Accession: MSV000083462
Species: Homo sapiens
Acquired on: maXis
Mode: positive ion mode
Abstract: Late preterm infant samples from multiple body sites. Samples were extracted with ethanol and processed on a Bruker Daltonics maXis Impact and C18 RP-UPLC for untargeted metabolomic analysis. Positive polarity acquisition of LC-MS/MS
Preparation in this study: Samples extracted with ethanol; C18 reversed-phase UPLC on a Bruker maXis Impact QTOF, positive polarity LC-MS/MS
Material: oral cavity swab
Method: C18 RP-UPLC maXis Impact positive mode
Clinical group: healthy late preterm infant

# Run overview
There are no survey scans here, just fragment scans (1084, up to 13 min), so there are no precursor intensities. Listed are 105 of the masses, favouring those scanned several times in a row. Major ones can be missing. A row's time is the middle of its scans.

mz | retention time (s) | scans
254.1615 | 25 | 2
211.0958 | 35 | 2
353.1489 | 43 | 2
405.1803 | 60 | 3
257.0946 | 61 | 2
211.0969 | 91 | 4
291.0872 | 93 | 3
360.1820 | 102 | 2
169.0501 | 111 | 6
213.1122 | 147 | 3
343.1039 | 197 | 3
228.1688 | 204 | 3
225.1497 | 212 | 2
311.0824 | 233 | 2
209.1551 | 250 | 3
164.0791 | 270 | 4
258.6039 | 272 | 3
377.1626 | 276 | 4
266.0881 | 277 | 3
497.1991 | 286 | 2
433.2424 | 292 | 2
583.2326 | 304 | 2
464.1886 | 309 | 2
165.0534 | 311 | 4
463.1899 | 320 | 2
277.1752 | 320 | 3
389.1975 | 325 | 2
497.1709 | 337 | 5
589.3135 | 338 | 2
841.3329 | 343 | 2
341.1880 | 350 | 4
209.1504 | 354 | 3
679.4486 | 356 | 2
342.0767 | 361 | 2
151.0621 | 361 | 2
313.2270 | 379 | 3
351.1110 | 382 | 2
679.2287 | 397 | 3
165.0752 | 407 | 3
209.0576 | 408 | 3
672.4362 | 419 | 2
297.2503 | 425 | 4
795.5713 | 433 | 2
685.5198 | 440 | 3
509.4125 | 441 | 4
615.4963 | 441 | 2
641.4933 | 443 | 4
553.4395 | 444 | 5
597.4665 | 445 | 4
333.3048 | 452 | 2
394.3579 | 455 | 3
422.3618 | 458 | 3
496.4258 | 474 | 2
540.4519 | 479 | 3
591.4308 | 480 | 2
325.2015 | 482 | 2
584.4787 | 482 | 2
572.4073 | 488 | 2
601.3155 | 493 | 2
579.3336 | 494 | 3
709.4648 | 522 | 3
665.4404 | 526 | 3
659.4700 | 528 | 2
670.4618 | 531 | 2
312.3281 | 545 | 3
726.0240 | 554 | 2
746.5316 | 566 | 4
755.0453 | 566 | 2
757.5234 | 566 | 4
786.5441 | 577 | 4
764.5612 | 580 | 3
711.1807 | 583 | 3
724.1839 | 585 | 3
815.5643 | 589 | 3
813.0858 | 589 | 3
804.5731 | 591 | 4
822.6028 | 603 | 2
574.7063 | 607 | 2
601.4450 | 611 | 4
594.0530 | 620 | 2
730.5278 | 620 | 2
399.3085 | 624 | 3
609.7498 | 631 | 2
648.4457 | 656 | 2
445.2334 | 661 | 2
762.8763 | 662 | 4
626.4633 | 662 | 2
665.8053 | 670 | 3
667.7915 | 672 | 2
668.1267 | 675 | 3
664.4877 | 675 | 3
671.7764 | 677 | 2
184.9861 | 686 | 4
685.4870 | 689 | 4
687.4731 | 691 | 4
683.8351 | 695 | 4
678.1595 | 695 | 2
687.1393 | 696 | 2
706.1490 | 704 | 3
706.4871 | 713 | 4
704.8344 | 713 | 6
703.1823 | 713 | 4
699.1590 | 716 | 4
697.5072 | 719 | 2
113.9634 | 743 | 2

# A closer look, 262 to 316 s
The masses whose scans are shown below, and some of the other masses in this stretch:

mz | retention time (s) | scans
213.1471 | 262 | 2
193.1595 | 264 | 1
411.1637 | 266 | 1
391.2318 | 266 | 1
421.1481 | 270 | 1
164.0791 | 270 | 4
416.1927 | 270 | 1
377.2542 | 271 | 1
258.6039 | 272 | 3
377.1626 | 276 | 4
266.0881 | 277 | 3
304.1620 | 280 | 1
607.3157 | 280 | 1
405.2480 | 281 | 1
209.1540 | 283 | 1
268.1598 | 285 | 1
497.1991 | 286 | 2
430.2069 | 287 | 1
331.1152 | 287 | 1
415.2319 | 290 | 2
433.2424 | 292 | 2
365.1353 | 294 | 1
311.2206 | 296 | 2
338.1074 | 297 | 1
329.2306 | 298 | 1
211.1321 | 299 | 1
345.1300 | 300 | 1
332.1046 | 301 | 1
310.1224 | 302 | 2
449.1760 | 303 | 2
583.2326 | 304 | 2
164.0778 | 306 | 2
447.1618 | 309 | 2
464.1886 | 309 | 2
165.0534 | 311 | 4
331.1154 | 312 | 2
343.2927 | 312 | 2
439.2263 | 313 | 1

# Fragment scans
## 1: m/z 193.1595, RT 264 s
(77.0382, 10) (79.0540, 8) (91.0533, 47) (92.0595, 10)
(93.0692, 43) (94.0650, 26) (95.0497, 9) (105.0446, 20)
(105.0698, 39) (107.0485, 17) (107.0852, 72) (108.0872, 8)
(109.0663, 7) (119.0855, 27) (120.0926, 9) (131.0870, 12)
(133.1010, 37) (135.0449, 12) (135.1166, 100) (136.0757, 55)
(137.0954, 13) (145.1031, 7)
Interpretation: The ion is C13H21O+.
Peak formulas, by exact mass:
- 77.0382 C6H5+
- 79.0540 C6H7+
- 93.0692 C7H9+
- 95.0497 C6H7O+ (loss of C7H14)
- 105.0698 C8H9+ (loss of C5H12O)
- 107.0485 C7H7O+ (loss of C6H14)
- 107.0852 C8H11+ (loss of C5H10O)
- 119.0855 C9H11+ (loss of C4H10O)
- 133.1010 C10H13+ (loss of C3H8O)
- 135.1166 C10H15+ (loss of C3H6O)
- 137.0954 C9H13O+ (loss of C4H8)

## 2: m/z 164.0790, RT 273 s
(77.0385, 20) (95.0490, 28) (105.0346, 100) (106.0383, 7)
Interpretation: Tentative composition C10H11O2+. What was isolated is the M+1 isotope of that ion.

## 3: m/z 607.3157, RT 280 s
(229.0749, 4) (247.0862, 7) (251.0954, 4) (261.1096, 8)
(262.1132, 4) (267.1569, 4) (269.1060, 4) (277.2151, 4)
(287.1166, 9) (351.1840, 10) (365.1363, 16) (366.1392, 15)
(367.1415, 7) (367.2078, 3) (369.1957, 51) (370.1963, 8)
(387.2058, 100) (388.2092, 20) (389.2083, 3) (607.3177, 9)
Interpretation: Tentative composition C33H43N4O7+. This scan alone may not settle the call.
Peak formulas, by exact mass:
- 247.0862 C16H11N2O+
- 261.1096 C10H17N2O6+
- 267.1569 C10H23N2O6+
- 287.1166 C19H15N2O+
- 365.1363 C17H21N2O7+
- 369.1957 C25H25N2O+
- 387.2058 C25H27N2O2+
- 607.3177 C33H43N4O7+ precursor

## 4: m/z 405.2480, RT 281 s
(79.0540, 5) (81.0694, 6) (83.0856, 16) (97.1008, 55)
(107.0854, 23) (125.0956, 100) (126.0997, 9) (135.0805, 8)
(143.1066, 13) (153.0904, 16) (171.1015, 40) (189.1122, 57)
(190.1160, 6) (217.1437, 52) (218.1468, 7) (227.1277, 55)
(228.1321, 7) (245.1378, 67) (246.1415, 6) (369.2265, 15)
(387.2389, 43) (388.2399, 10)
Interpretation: Tentative composition C20H37O8+.
Peak formulas, by exact mass:
- 79.0540 C6H7+
- 81.0694 C6H9+
- 83.0856 C6H11+
- 97.1008 C7H13+
- 107.0854 C8H11+
- 125.0956 C8H13O+
- 135.0805 C9H11O+
- 143.1066 C8H15O2+
- 153.0904 C9H13O2+
- 171.1015 C9H15O3+
- 189.1122 C9H17O4+
- 217.1437 C11H21O4+
- 227.1277 C12H19O4+
- 245.1378 C12H21O5+
- 369.2265 C20H33O6+ (loss of 2 H2O)
- 387.2389 C20H35O7+ (loss of H2O)

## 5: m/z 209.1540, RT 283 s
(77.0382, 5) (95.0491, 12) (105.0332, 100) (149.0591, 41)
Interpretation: The ion is C13H21O2+.
Peak formulas, by exact mass:
- 77.0382 C6H5+
- 95.0491 C6H7O+
- 105.0332 C7H5O+

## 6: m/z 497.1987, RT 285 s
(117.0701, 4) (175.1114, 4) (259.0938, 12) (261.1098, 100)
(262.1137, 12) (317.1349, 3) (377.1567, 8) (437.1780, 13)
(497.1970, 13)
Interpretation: Tentative composition C22H34NaO11+. This scan alone may not settle the call.
Peak formulas, by exact mass:
- 117.0701 C9H9+
- 175.1114 C12H15O+
- 259.0938 C13H16NaO4+
- 261.1098 C13H18NaO4+
- 377.1567 C18H26NaO7+
- 437.1780 C20H30NaO9+ (loss of C2H4O2)
- 497.1970 C22H34NaO11+ precursor

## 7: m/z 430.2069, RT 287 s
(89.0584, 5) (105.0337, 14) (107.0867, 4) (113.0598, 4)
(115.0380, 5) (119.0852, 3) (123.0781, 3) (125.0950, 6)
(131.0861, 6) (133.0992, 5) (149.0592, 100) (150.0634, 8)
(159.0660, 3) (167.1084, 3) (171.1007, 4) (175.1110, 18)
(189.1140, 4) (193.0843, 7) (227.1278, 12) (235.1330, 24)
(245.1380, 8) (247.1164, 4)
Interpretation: Likely formula C20H28O9 ([M+NH4]+, ion C20H32NO9+). Likely class: Benzene and substituted derivatives.
Peak formulas, by exact mass:
- 105.0337 C7H5O+
- 113.0598 C6H9O2+
- 131.0861 C10H11+
- 149.0592 C9H9O2+
- 175.1110 C12H15O+
- 227.1278 C12H19O4+
- 235.1330 C14H19O3+
- 245.1380 C12H21O5+

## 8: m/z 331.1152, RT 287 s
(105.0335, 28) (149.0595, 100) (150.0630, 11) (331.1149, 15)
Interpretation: Likely formula C16H20O6 ([M+Na]+, ion C16H20NaO6+).
Chance of each structure for C16H20O6 [M+Na]+:
- 2-[2-(2-prop-2-enoyloxyethoxy)ethoxy]ethyl benzoate, C=CC(=O)OCCOCCOCCOC(=O)c1ccccc1, p=0.09
- CCOC(=O)CC1(C2(c3ccccc3)OCCO2)OCCO1, p=0.08
- none of these, p=0.83
Peak formulas, by exact mass:
- 105.0335 C7H5O+
- 149.0595 C9H9O2+
- 331.1149 C16H20NaO6+ precursor

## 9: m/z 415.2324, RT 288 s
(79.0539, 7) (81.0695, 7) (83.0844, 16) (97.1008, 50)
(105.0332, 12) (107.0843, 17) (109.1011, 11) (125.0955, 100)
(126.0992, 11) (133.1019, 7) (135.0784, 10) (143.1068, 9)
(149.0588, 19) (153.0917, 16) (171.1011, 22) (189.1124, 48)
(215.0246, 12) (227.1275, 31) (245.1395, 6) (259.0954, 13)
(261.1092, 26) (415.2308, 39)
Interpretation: The ion is C21H35O8+.
Peak formulas, by exact mass:
- 79.0539 C6H7+
- 81.0695 C6H9+
- 97.1008 C7H13+
- 105.0332 C7H5O+
- 109.1011 C8H13+
- 125.0955 C8H13O+
- 133.1019 C10H13+
- 143.1068 C8H15O2+
- 153.0917 C9H13O2+
- 171.1011 C9H15O3+
- 189.1124 C9H17O4+
- 227.1275 C12H19O4+
- 245.1395 C12H21O5+
- 415.2308 C21H35O8+ precursor

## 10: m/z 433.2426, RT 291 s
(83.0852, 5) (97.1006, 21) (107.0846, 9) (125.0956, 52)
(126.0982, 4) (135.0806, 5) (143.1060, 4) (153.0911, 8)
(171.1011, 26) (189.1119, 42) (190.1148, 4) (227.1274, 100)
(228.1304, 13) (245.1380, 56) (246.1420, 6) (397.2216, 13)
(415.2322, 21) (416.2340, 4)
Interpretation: Tentative composition C21H37O9+.
Peak formulas, by exact mass:
- 83.0852 C6H11+
- 97.1006 C7H13+
- 125.0956 C8H13O+
- 135.0806 C9H11O+
- 143.1060 C8H15O2+
- 153.0911 C9H13O2+
- 171.1011 C9H15O3+
- 189.1119 C9H17O4+
- 227.1274 C12H19O4+
- 245.1380 C12H21O5+
- 397.2216 C21H33O7+ (loss of 2 H2O)
- 415.2322 C21H35O8+ (loss of H2O)

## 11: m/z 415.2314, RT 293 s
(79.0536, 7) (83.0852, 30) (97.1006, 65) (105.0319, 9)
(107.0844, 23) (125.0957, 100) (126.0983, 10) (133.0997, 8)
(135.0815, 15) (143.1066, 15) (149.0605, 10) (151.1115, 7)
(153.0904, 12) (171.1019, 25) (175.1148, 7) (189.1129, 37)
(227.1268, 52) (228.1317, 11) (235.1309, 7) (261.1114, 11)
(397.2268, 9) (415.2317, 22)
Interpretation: The ion is C21H35O8+.
Peak formulas, by exact mass:
- 79.0536 C6H7+
- 83.0852 C6H11+
- 97.1006 C7H13+
- 125.0957 C8H13O+
- 135.0815 C9H11O+
- 143.1066 C8H15O2+
- 149.0605 C9H9O2+
- 151.1115 C10H15O+
- 153.0904 C9H13O2+
- 171.1019 C9H15O3+
- 189.1129 C9H17O4+
- 415.2317 C21H35O8+ precursor

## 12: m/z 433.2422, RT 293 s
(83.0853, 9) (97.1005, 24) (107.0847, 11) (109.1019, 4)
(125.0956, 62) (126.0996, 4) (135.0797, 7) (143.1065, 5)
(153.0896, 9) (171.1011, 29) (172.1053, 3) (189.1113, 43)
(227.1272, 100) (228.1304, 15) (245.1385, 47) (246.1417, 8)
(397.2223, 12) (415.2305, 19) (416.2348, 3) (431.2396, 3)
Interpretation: Tentative composition C21H37O9+.
Peak formulas, by exact mass:
- 83.0853 C6H11+
- 97.1005 C7H13+
- 107.0847 C8H11+
- 125.0956 C8H13O+
- 135.0797 C9H11O+
- 143.1065 C8H15O2+
- 171.1011 C9H15O3+
- 189.1113 C9H17O4+
- 227.1272 C12H19O4+
- 245.1385 C12H21O5+
- 397.2223 C21H33O7+ (loss of 2 H2O)

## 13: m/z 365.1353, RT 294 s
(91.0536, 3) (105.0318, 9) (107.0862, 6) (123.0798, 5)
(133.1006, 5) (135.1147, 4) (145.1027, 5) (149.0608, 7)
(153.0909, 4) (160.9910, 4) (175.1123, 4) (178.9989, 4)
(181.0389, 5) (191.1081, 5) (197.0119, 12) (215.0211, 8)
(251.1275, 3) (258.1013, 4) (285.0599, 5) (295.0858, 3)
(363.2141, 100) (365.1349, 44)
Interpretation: Small ions: 133.1006 C10H13+, 107.0862 C8H11+.

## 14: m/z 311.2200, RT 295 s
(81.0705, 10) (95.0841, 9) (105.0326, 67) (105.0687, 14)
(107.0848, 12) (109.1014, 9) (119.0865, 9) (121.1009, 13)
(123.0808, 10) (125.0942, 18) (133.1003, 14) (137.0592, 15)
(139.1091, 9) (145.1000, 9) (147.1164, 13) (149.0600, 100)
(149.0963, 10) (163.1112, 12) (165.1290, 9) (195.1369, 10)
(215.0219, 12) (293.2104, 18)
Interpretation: Small ions: 147.1164 C11H15+, 121.1009 C9H13+, 109.1014 C8H13+, 107.0848 C8H11+, 81.0705 C6H9+.

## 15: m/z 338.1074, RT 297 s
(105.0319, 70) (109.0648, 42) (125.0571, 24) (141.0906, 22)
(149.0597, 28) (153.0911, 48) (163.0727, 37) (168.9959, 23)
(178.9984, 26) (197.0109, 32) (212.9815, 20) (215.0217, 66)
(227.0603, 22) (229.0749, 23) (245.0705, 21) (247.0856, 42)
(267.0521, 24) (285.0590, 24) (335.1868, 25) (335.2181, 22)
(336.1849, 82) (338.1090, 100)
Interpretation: No annotation.

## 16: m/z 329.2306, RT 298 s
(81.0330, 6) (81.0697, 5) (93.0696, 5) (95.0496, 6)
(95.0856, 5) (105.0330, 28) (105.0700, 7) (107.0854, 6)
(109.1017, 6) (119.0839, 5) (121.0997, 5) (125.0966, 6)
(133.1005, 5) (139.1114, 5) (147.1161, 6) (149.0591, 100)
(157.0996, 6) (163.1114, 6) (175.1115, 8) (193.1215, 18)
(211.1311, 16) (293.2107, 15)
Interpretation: Small ions: 125.0966 C8H13O+, 109.1017 C8H13+, 107.0854 C8H11+, 105.0700 C8H9+, 95.0856 C7H11+, 95.0496 C6H7O+, 93.0696 C7H9+.

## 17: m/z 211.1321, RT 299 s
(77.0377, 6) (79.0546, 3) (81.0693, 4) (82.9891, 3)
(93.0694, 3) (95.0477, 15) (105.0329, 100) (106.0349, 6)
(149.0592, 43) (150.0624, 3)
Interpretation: Likely formula C12H18O3 ([M+H]+, ion C12H19O3+).
Peak formulas, by exact mass:
- 105.0329 C7H5O+
- 149.0592 C9H9O2+

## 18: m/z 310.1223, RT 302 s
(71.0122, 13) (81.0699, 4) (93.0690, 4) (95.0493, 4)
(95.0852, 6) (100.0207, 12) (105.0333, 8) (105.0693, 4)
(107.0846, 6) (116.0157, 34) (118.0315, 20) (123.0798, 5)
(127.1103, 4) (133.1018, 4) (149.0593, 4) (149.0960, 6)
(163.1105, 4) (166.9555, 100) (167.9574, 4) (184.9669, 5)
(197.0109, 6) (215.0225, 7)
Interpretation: Tentative composition C12H25NO4PS+.

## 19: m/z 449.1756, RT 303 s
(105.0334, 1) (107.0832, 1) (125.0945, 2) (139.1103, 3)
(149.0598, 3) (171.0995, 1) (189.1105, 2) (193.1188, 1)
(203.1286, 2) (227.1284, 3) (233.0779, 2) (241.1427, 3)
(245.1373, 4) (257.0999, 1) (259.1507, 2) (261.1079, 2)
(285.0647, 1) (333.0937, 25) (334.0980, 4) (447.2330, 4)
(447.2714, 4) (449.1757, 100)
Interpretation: Candidate ion formulas, none certain: C16H30N2NaO11+ 0.19.

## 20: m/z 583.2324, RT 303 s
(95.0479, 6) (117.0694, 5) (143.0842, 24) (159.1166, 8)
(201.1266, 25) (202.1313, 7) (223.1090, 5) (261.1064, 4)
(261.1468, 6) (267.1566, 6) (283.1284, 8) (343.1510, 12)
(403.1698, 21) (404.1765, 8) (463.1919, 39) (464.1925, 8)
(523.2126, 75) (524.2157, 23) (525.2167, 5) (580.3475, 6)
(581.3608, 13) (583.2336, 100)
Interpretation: Small ions: 159.1166 C12H15+, 117.0694 C9H9+.

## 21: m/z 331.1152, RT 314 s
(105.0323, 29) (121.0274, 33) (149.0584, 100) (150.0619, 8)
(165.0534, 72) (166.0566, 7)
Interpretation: Likely formula C16H20O6 ([M+Na]+, ion C16H20NaO6+). This scan alone may not settle the call.
Chance of each structure for C16H20O6 [M+Na]+:
- 2-[2-(2-prop-2-enoyloxyethoxy)ethoxy]ethyl benzoate, C=CC(=O)OCCOCCOCCOC(=O)c1ccccc1, p=0.07
- CCOC(=O)CC1(C2(c3ccccc3)OCCO2)OCCO1, p=0.06
- none of these, p=0.87
Peak formulas, by exact mass:
- 149.0584 C7H10NaO2+
- 165.0534 C7H10NaO3+

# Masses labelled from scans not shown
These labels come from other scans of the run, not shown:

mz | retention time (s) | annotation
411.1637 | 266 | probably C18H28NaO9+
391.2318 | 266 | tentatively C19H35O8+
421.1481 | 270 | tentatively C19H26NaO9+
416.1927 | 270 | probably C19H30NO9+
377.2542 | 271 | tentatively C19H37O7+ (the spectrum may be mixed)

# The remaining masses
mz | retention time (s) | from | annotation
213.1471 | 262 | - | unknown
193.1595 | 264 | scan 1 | C13H21O+
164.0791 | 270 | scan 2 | perhaps an isotope peak of C10H11O2+
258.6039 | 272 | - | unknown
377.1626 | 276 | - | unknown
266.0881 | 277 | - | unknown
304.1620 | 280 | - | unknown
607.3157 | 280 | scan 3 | tentatively C33H43N4O7+
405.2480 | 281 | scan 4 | tentatively C20H37O8+
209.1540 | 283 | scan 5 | C13H21O2+
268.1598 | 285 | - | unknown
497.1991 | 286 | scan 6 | tentatively C22H34NaO11+
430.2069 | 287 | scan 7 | probably C20H28O9 [M+NH4]+
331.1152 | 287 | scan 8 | probably C16H20O6 [M+Na]+
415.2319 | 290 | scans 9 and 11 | C21H35O8+
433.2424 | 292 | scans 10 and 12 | tentatively C21H37O9+
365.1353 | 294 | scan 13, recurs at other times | unknown (perhaps background, or a peak's tail)
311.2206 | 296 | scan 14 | unknown
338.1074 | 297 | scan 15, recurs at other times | unknown (perhaps background, or a peak's tail)
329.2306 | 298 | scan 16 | unknown
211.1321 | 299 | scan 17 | probably C12H18O3 [M+H]+
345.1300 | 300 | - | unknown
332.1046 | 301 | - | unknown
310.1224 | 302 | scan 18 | tentatively C12H25NO4PS+
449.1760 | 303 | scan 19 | unknown
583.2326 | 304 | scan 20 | unknown
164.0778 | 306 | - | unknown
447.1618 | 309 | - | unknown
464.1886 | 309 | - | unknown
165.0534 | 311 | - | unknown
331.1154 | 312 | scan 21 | probably C16H20O6 [M+Na]+
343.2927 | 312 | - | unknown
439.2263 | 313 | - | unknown